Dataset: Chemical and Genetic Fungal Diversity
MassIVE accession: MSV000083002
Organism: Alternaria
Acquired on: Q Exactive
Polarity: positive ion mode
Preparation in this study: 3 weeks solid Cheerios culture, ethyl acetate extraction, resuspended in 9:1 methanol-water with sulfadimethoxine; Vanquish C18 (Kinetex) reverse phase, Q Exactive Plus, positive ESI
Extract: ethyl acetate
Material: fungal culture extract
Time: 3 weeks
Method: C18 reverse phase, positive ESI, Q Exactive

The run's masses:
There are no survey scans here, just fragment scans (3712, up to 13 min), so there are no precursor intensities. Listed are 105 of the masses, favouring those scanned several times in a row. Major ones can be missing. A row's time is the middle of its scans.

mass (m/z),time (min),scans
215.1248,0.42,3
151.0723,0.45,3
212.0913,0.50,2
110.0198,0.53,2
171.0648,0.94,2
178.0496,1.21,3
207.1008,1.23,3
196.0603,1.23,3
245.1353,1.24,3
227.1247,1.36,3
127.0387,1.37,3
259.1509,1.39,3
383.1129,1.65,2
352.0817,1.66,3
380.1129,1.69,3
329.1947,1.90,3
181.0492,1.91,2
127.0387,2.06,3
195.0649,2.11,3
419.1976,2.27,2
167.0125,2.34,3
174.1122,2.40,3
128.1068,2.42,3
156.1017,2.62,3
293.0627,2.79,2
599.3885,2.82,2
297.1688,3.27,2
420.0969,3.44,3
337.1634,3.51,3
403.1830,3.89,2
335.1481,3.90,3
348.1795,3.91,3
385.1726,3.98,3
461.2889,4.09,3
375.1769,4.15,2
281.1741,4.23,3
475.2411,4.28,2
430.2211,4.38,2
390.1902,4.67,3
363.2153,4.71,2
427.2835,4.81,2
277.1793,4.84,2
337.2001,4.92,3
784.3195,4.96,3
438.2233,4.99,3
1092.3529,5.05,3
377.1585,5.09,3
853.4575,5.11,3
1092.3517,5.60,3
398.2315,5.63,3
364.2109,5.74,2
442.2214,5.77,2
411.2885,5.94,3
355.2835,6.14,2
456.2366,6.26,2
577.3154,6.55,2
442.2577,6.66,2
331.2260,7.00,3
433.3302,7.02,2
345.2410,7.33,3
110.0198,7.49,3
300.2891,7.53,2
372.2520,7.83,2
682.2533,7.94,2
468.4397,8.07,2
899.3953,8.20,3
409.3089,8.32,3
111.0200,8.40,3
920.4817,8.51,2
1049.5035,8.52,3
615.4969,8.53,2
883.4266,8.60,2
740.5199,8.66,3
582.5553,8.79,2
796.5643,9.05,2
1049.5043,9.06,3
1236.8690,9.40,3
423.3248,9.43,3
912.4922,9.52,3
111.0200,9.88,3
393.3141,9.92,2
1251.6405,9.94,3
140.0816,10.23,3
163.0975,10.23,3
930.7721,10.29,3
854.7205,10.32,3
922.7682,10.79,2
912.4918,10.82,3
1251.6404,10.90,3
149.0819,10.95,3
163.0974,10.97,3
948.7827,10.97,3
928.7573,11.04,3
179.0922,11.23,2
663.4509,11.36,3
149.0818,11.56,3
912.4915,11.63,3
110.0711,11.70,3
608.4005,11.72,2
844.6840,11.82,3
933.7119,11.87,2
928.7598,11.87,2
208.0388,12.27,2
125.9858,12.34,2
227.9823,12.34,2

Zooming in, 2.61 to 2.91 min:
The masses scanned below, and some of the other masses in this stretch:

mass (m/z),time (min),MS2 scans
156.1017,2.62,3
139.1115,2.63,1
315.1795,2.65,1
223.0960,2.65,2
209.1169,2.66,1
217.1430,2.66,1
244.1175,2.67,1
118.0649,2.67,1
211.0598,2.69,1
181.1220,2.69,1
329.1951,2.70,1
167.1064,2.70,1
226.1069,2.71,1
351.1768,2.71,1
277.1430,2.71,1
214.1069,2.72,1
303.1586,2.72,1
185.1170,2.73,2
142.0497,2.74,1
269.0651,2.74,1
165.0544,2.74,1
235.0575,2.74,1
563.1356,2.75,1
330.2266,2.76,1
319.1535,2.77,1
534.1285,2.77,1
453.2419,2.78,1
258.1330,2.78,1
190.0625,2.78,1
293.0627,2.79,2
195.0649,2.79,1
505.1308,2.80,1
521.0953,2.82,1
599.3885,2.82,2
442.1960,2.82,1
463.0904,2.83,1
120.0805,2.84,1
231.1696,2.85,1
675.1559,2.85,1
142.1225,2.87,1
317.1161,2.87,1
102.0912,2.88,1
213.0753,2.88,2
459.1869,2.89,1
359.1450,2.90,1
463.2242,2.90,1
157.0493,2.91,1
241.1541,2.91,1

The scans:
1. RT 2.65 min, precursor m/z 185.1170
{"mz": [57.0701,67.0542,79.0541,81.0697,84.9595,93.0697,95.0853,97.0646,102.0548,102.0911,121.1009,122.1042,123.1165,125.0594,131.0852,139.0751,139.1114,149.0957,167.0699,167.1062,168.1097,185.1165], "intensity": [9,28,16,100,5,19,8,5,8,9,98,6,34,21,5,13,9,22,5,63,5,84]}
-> The ion is C10H17O3+.
Peak assignments:
  57.0701 = C4H9+ (C6H8O3 lost)
  67.0542 = C5H7+ (C5H10O3 lost)
  79.0541 = C6H7+ (C4H10O3 lost)
  81.0697 = C6H9+ (C4H8O3 lost)
  93.0697 = C7H9+ (C3H8O3 lost)
  95.0853 = C7H11+ (C3H6O3 lost)
  97.0646 = C6H9O+ (C4H8O2 lost)
  121.1009 = C9H13+ (CH2O2 + H2O lost)
  123.1165 = C9H15+ (CH2O3 lost)
  125.0594 = C7H9O2+ (C3H8O lost)
  131.0852 = C10H11+ (3 H2O lost)
  139.0751 = C8H11O2+ (C2H6O lost)
  139.1114 = C9H15O+ (CH2O2 lost)
  149.0957 = C10H13O+ (2 H2O lost)
  167.1062 = C10H15O2+ (H2O lost)
  185.1165 = C10H17O3+ (precursor)

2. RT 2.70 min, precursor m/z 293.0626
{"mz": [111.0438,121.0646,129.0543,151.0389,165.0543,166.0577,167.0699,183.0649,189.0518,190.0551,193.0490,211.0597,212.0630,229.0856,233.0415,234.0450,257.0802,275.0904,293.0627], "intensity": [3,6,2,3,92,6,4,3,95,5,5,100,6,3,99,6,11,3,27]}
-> Ion C12H14NaO7+, likely [M+Na]+ of C12H14O7; structure open.
Peak assignments:
  121.0646 = C8H9O+ (C4H5NaO6 lost)
  165.0543 = C9H9O3+ (C3H5NaO4 lost)
  189.0518 = C9H10NaO3+ (C3H4O4 lost)
  193.0490 = C10H9O4+ (C2H5NaO3 lost)
  211.0597 = C10H11O5+ (C2H3NaO2 lost)
  233.0415 = C10H10NaO5+ (C2H4O2 lost)
  293.0627 = C12H14NaO7+ (precursor)

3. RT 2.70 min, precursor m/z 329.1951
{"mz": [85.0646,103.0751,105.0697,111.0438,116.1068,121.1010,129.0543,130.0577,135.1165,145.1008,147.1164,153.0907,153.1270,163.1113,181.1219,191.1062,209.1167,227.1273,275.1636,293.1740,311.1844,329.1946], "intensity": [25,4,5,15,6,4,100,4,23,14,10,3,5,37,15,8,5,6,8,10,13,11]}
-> The ion is C17H29O6+.
Peak assignments:
  85.0646 = C5H9O+
  105.0697 = C8H9+
  111.0438 = C6H7O2+
  129.0543 = C6H9O3+
  135.1165 = C10H15+ (C7H14O6 lost)
  145.1008 = C11H13+
  147.1164 = C11H15+ (C6H14O6 lost)
  153.1270 = C10H17O+ (C7H12O5 lost)
  163.1113 = C11H15O+ (C6H14O5 lost)
  181.1219 = C11H17O2+ (C6H12O4 lost)
  209.1167 = C12H17O3+ (C5H12O3 lost)
  227.1273 = C12H19O4+ (C5H10O2 lost)
  275.1636 = C17H23O3+ (3 H2O lost)
  293.1740 = C17H25O4+ (2 H2O lost)
  311.1844 = C17H27O5+ (H2O lost)
  329.1946 = C17H29O6+ (precursor)

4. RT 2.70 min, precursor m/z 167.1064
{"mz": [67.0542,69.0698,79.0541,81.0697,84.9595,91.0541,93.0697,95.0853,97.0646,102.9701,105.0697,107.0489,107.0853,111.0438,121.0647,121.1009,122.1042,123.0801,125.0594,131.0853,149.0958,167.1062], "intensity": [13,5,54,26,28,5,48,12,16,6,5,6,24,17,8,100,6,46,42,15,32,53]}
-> The ion is C10H15O2+.
Peak assignments:
  67.0542 = C5H7+ (C5H8O2 lost)
  69.0698 = C5H9+ (C5H6O2 lost)
  79.0541 = C6H7+ (C4H8O2 lost)
  81.0697 = C6H9+ (C4H6O2 lost)
  91.0541 = C7H7+ (C3H8O2 lost)
  93.0697 = C7H9+ (C3H6O2 lost)
  95.0853 = C7H11+ (C3H4O2 lost)
  97.0646 = C6H9O+ (C4H6O lost)
  105.0697 = C8H9+ (C2H6O2 lost)
  107.0489 = C7H7O+ (C3H8O lost)
  107.0853 = C8H11+ (C2H4O2 lost)
  111.0438 = C6H7O2+ (C4H8 lost)
  121.0647 = C8H9O+ (C2H6O lost)
  121.1009 = C9H13+ (CH2O2 lost)
  123.0801 = C8H11O+ (C2H4O lost)
  125.0594 = C7H9O2+ (C3H6 lost)
  131.0853 = C10H11+ (2 H2O lost)
  149.0958 = C10H13O+ (H2O lost)
  167.1062 = C10H15O2+ (precursor)

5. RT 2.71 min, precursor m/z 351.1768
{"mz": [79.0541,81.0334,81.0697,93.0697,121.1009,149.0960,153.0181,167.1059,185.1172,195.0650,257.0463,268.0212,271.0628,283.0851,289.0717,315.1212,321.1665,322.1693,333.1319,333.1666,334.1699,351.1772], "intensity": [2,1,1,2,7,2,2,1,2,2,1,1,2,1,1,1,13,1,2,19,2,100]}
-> Ion C17H28NaO6+, likely [M+Na]+ of C17H28O6; structure open.
Peak assignments:
  79.0541 = C6H7+
  81.0334 = C5H5O+
  81.0697 = C6H9+
  93.0697 = C7H9+
  121.1009 = C9H13+
  149.0960 = C10H13O+
  153.0181 = C7H5O4+
  167.1059 = C10H15O2+ (C7H13NaO4 lost)
  185.1172 = C10H17O3+ (C7H11NaO3 lost)
  195.0650 = C10H11O4+
  321.1665 = C16H26NaO5+ (CH2O lost)
  333.1666 = C17H26NaO5+ (H2O lost)
  351.1772 = C17H28NaO6+ (precursor)

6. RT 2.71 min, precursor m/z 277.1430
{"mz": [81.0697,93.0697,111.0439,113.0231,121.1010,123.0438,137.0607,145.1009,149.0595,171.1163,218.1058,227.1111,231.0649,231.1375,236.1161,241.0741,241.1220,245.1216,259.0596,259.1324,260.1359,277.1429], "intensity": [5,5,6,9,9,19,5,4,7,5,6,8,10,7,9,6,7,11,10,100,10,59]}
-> Best ion formula, uncertain: C16H21O4+.
Peak assignments:
  81.0697 = C6H9+ (C10H12O4 lost)
  93.0697 = C7H9+ (C9H12O4 lost)
  111.0439 = C6H7O2+ (C10H14O2 lost)
  113.0231 = C5H5O3+ (C11H16O lost)
  121.1010 = C9H13+ (C7H8O4 lost)
  123.0438 = C7H7O2+ (C9H14O2 lost)
  145.1009 = C11H13+ (C5H8O4 lost)
  149.0595 = C9H9O2+ (C7H12O2 lost)
  171.1163 = C13H15+ (C3H6O4 lost)
  231.1375 = C15H19O2+ (CH2O2 lost)
  241.1220 = C16H17O2+ (2 H2O lost)
  259.1324 = C16H19O3+ (H2O lost)
  277.1429 = C16H21O4+ (precursor)

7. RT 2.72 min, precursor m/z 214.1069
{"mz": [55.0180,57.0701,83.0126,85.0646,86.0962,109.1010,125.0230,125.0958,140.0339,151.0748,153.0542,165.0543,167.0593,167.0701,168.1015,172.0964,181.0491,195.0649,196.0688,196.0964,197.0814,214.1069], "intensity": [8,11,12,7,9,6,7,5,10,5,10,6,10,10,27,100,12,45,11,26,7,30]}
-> The ion is C10H16NO4+. This scan alone may not settle the call.
Peak assignments:
  55.0180 = C3H3O+ (C7H13NO3 lost)
  57.0701 = C4H9+ (C6H7NO4 lost)
  83.0126 = C4H3O2+ (C6H13NO2 lost)
  85.0646 = C5H9O+ (C5H7NO3 lost)
  86.0962 = C5H12N+ (C5H4O4 lost)
  109.1010 = C8H13+ (C2H3NO4 lost)
  125.0230 = C6H5O3+ (C4H11NO lost)
  125.0958 = C8H13O+ (C2H3NO3 lost)
  140.0339 = C6H6NO3+ (C4H10O lost)
  151.0748 = C9H11O2+ (CH5NO2 lost)
  153.0542 = C8H9O3+ (C2H7NO lost)
  165.0543 = C9H9O3+
  167.0701 = C9H11O3+ (CH5NO lost)
  168.1015 = C9H14NO2+ (CH2O2 lost)
  172.0964 = C8H14NO3+ (C2H2O lost)
  196.0964 = C10H14NO3+ (H2O lost)
  197.0814 = C10H13O4+ (NH3 lost)
  214.1069 = C10H16NO4+ (precursor)

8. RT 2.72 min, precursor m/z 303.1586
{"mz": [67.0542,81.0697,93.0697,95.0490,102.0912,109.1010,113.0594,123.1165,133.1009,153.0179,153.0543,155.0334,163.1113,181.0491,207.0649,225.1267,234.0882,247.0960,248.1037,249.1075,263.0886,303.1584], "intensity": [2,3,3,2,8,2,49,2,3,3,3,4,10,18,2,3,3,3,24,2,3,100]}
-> The ion is C18H23O4+.
Peak assignments:
  67.0542 = C5H7+
  81.0697 = C6H9+
  93.0697 = C7H9+
  95.0490 = C6H7O+
  109.1010 = C8H13+ (C10H10O4 lost)
  113.0594 = C6H9O2+ (C12H14O2 lost)
  123.1165 = C9H15+ (C9H8O4 lost)
  133.1009 = C10H13+ (C8H10O4 lost)
  153.0179 = C7H5O4+ (C11H18 lost)
  153.0543 = C8H9O3+ (C10H14O lost)
  155.0334 = C7H7O4+ (C11H16 lost)
  163.1113 = C11H15O+ (C7H8O3 lost)
  181.0491 = C9H9O4+ (C9H14 lost)
  207.0649 = C11H11O4+ (C7H12 lost)
  225.1267 = C16H17O+ (C2H6O3 lost)
  247.0960 = C14H15O4+ (C4H8 lost)
  248.1037 = C14H16O4+•
  303.1584 = C18H23O4+ (precursor)

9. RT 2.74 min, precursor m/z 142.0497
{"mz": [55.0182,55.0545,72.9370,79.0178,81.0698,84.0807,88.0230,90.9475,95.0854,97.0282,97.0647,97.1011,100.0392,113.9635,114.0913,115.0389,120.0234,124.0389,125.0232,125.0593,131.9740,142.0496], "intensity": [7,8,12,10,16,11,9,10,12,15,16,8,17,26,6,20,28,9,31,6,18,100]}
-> The ion is C6H8NO3+. This scan alone may not settle the call.

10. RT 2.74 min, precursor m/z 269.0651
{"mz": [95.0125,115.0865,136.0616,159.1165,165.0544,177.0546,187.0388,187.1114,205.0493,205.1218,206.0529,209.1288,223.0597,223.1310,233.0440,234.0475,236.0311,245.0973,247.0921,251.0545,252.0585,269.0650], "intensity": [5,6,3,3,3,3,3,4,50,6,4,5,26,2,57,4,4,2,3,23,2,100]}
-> Ion C12H13O7+, likely [M+H]+ of C12H12O7; structure open.
Peak assignments:
  95.0125 = C5H3O2+ (C7H10O5 lost)
  165.0544 = C9H9O3+ (C3H4O4 lost)
  177.0546 = C10H9O3+ (C2H4O4 lost)
  187.0388 = C11H7O3+
  205.0493 = C11H9O4+ (CH2O2 + H2O lost)
  223.0597 = C11H11O5+ (CH2O2 lost)
  233.0440 = C12H9O5+ (2 H2O lost)
  251.0545 = C12H11O6+ (H2O lost)
  269.0650 = C12H13O7+ (precursor)

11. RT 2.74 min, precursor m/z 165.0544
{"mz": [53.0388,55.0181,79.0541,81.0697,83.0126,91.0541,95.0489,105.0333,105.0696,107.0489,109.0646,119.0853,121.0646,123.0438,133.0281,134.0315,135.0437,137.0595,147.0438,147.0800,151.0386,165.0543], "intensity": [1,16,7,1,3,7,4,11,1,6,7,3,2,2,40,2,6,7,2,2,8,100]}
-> The ion is C9H9O3+.
Peak assignments:
  55.0181 = C3H3O+ (C6H6O2 lost)
  79.0541 = C6H7+ (C3H2O3 lost)
  83.0126 = C4H3O2+ (C5H6O lost)
  91.0541 = C7H7+ (C2H2O3 lost)
  95.0489 = C6H7O+ (C3H2O2 lost)
  105.0333 = C7H5O+ (C2H4O2 lost)
  107.0489 = C7H7O+ (C2H2O2 lost)
  109.0646 = C7H9O+ (C2O2 lost)
  121.0646 = C8H9O+ (CO2 lost)
  123.0438 = C7H7O2+ (C2H2O lost)
  133.0281 = C8H5O2+ (CH4O lost)
  135.0437 = C8H7O2+ (CH2O lost)
  137.0595 = C8H9O2+ (CO lost)
  147.0438 = C9H7O2+ (H2O lost)
  151.0386 = C8H7O3+ (CH2 lost)
  165.0543 = C9H9O3+ (precursor)

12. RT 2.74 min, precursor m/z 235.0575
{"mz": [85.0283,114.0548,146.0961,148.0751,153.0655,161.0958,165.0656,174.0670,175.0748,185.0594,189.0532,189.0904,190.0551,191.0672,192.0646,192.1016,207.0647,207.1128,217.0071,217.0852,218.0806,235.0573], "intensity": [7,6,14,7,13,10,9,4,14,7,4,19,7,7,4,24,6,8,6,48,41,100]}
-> Best ion formula, uncertain: C10H12NaO5+. This ion alone may not settle the call. Much of the strong signal is not assigned to this ion.

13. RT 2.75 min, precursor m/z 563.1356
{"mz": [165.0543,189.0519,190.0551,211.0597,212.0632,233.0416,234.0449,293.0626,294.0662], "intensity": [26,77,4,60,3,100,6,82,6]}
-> Comes out with scan 2, and the two masses fit one molecule, C12H14O7, as [M+Na]+ there and [2M+Na]+ here. So this ion is probably C24H28NaO14+.
Peak assignments:
  165.0543 = C9H9O3+
  189.0519 = C9H10NaO3+
  211.0597 = C10H11O5+
  233.0416 = C10H10NaO5+
  293.0626 = C12H14NaO7+

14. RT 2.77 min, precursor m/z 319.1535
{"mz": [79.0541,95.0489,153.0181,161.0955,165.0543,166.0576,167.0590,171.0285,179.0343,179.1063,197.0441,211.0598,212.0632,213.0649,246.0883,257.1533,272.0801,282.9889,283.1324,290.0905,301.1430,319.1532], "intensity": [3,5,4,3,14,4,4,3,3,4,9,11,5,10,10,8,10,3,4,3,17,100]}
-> The ion is C18H23O5+.
Possible structures for C18H22O5 [M+H]+ (probability):
  Zearalenone, CC1CCCC(=O)CCCC=Cc2cc(O)cc(O)c2C(=O)O1: 7%
  Laurycolactone A, CC1=CC(=O)C2(C)C1CC(=O)C1(C)C3C(=O)OC(C3C)C(O)C21: 4%
  CC1(C)Oc2cc(CC(=O)O)cc(O)c2C2C=C(CO)CCC21: 4%
  other: 85%
Peak assignments:
  79.0541 = C6H7+
  95.0489 = C6H7O+
  153.0181 = C7H5O4+ (C11H18O lost)
  161.0955 = C11H13O+ (C7H10O4 lost)
  165.0543 = C9H9O3+ (C9H14O2 lost)
  171.0285 = C7H7O5+ (C11H16 lost)
  179.0343 = C9H7O4+ (C9H16O lost)
  179.1063 = C11H15O2+ (C7H8O3 lost)
  197.0441 = C9H9O5+ (C9H14 lost)
  211.0598 = C10H11O5+ (C8H12 lost)
  246.0883 = C14H14O4+•
  257.1533 = C17H21O2+ (CH2O3 lost)
  283.1324 = C18H19O3+ (2 H2O lost)
  301.1430 = C18H21O4+ (H2O lost)
  319.1532 = C18H23O5+ (precursor)

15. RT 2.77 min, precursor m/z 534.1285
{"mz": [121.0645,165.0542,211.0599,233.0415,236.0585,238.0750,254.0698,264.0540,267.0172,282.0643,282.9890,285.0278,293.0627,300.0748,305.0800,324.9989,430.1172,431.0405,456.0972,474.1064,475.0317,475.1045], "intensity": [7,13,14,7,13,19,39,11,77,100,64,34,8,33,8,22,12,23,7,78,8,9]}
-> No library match. No formula scored well. Neutral losses: C2H4O2 to 474.1064. Small ions: 121.0645 C8H9O+.

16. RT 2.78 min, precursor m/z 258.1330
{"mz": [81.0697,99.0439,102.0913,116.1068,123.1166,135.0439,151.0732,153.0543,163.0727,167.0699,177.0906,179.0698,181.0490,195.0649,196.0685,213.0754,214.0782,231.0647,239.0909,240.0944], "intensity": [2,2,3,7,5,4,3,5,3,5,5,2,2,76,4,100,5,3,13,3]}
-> Ion C12H20NO5+, likely [M+NH4]+ of C12H16O5; structure open.
Peak assignments:
  123.1166 = C9H15+ (C3H5NO5 lost)
  135.0439 = C8H7O2+
  153.0543 = C8H9O3+ (C4H11NO2 lost)
  167.0699 = C9H11O3+ (C3H9NO2 lost)
  177.0906 = C11H13O2+
  195.0649 = C10H11O4+
  213.0754 = C10H13O5+ (C2H7N lost)

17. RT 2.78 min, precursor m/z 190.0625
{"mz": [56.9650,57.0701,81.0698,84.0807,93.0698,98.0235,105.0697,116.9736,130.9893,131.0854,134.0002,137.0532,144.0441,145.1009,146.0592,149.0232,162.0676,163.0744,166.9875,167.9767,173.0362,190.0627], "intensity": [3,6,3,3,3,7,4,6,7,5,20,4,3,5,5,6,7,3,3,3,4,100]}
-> Ion C8H13ClNO2+, likely [M+H]+ of C8H12ClNO2; structure open.
Peak assignments:
  57.0701 = C4H9+ (C4H4ClNO2 lost)
  81.0698 = C6H9+ (C2H4ClNO2 lost)
  84.0807 = C5H10N+ (C3H3ClO2 lost)
  93.0698 = C7H9+ (CH4ClNO2 lost)
  98.0235 = C4H4NO2+ (C4H9Cl lost)
  105.0697 = C8H9+
  116.9736 = C4H2ClO2+ (C4H11N lost)
  130.9893 = C5H4ClO2+ (C3H9N lost)
  134.0002 = C4H5ClNO2+ (C4H8 lost)
  162.0676 = C7H13ClNO+ (CO lost)
  173.0362 = C8H10ClO2+ (NH3 lost)
  190.0627 = C8H13ClNO2+ (precursor)

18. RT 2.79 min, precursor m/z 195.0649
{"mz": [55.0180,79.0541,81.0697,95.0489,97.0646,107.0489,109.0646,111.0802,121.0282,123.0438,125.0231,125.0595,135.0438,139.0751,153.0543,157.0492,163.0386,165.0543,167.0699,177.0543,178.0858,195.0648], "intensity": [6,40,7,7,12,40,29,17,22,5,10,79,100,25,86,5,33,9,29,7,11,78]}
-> The ion is C10H11O4+.
Peak assignments:
  55.0180 = C3H3O+ (C7H8O3 lost)
  79.0541 = C6H7+ (C4H4O4 lost)
  81.0697 = C6H9+ (C4H2O4 lost)
  95.0489 = C6H7O+ (C4H4O3 lost)
  97.0646 = C6H9O+ (C4H2O3 lost)
  107.0489 = C7H7O+ (C3H4O3 lost)
  109.0646 = C7H9O+ (C3H2O3 lost)
  111.0802 = C7H11O+ (C3O3 lost)
  121.0282 = C7H5O2+ (C3H6O2 lost)
  123.0438 = C7H7O2+ (C3H4O2 lost)
  125.0231 = C6H5O3+ (C4H6O lost)
  125.0595 = C7H9O2+ (C3H2O2 lost)
  135.0438 = C8H7O2+ (C2H4O2 lost)
  139.0751 = C8H11O2+ (C2O2 lost)
  153.0543 = C8H9O3+ (C2H2O lost)
  157.0492 = C7H9O4+ (C3H2 lost)
  163.0386 = C9H7O3+ (CH4O lost)
  165.0543 = C9H9O3+ (CH2O lost)
  167.0699 = C9H11O3+ (CO lost)
  177.0543 = C10H9O3+ (H2O lost)
  195.0648 = C10H11O4+ (precursor)

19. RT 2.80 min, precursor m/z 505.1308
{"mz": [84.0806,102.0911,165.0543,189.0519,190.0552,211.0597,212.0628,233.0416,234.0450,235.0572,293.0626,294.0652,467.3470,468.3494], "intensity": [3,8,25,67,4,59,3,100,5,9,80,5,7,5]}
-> Ion C22H26NaO12+, likely [M+Na]+ of C22H26O12; structure open.
Peak assignments:
  165.0543 = C9H9O3+
  189.0519 = C9H10NaO3+
  211.0597 = C10H11O5+
  233.0416 = C10H10NaO5+
  235.0572 = C10H12NaO5+
  293.0626 = C12H14NaO7+

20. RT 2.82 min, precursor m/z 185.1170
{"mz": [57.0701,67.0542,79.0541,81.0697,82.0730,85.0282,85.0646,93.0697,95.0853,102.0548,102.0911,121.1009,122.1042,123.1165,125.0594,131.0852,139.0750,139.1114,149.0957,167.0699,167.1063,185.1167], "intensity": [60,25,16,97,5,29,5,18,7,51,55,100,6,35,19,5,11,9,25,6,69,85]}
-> Ion C10H17O3+, likely [M+H]+ of C10H16O3; structure open.
Peak assignments:
  57.0701 = C4H9+ (C6H8O3 lost)
  67.0542 = C5H7+ (C5H10O3 lost)
  79.0541 = C6H7+ (C4H10O3 lost)
  81.0697 = C6H9+ (C4H8O3 lost)
  85.0282 = C4H5O2+ (C6H12O lost)
  85.0646 = C5H9O+ (C5H8O2 lost)
  93.0697 = C7H9+ (C3H8O3 lost)
  95.0853 = C7H11+ (C3H6O3 lost)
  121.1009 = C9H13+ (CH2O2 + H2O lost)
  123.1165 = C9H15+ (CH2O3 lost)
  125.0594 = C7H9O2+ (C3H8O lost)
  131.0852 = C10H11+ (3 H2O lost)
  139.0750 = C8H11O2+ (C2H6O lost)
  139.1114 = C9H15O+ (CH2O2 lost)
  149.0957 = C10H13O+ (2 H2O lost)
  167.1063 = C10H15O2+ (H2O lost)
  185.1167 = C10H17O3+ (precursor)

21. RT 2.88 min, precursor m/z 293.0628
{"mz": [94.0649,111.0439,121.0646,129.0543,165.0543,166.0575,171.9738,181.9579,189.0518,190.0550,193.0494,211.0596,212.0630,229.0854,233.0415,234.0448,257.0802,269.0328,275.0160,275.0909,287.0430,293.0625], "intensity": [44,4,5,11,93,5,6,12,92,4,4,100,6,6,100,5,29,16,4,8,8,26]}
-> Ion C12H14NaO7+, likely [M+Na]+ of C12H14O7; structure open.
Peak assignments:
  121.0646 = C8H9O+ (C4H5NaO6 lost)
  129.0543 = C6H9O3+ (C6H5NaO4 lost)
  165.0543 = C9H9O3+ (C3H5NaO4 lost)
  189.0518 = C9H10NaO3+ (C3H4O4 lost)
  193.0494 = C10H9O4+ (C2H5NaO3 lost)
  211.0596 = C10H11O5+ (C2H3NaO2 lost)
  233.0415 = C10H10NaO5+ (C2H4O2 lost)
  293.0625 = C12H14NaO7+ (precursor)

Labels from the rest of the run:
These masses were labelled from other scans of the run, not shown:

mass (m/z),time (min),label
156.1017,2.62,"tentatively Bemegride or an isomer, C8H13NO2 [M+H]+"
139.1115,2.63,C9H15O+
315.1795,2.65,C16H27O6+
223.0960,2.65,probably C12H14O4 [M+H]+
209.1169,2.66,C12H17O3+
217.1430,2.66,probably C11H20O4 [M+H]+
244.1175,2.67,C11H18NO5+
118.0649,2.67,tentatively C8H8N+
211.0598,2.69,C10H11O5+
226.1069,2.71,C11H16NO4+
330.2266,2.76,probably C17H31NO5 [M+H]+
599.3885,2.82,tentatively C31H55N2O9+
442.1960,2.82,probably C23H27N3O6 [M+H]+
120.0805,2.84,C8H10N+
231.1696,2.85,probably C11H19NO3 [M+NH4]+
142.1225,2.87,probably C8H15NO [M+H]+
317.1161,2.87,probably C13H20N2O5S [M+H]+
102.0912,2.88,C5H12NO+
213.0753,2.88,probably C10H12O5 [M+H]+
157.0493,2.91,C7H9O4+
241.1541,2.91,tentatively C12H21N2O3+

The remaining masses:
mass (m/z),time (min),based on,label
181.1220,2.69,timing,probably [M+H-2H2O]+ of the molecule that gives 217.1430 (C11H20O4)
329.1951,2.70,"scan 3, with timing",probably [M+H]+ of the molecule that gives 351.1768 (C17H28O6)
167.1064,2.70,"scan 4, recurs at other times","C10H15O2+ (perhaps background, or a peak's tail)"
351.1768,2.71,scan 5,probably C17H28O6 [M+Na]+
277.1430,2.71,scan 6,tentatively C16H21O4+
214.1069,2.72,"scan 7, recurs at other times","probably C10H16NO4+ (perhaps background, or a peak's tail)"
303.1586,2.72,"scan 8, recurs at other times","C18H23O4+ (perhaps background, or a peak's tail)"
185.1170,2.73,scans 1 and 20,probably C10H16O3 [M+H]+
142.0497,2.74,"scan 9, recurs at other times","probably C6H8NO3+ (perhaps background, or a peak's tail)"
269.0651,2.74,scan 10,probably C12H12O7 [M+H]+
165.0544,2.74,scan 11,C9H9O3+
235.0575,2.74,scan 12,tentatively C10H12NaO5+ (the spectrum may be mixed)
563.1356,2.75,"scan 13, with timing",probably [2M+Na]+ of the molecule that gives 293.0627 (C12H14O7)
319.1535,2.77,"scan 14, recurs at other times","C18H23O5+ (perhaps background, or a peak's tail)"
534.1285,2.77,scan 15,unknown
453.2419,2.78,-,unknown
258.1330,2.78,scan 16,probably C12H16O5 [M+NH4]+
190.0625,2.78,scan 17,probably C8H12ClNO2 [M+H]+
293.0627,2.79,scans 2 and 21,probably C12H14O7 [M+Na]+
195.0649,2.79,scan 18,C10H11O4+
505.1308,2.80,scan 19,probably C22H26O12 [M+Na]+
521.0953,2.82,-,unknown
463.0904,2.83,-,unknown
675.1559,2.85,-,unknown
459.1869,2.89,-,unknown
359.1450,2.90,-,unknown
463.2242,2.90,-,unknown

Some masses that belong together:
- At 2.66 min, 2 masses probably come from one molecule, C11H20O4: 217.1430 [M+H]+ and 181.1220 [M+H-2H2O]+.
- At 2.71 min, 2 masses probably come from one molecule, C17H28O6: 351.1768 [M+Na]+ and 329.1951 [M+H]+.
- At 2.79 min, 2 masses probably come from one molecule, C12H14O7: 293.0627 [M+Na]+ and 563.1356 [2M+Na]+.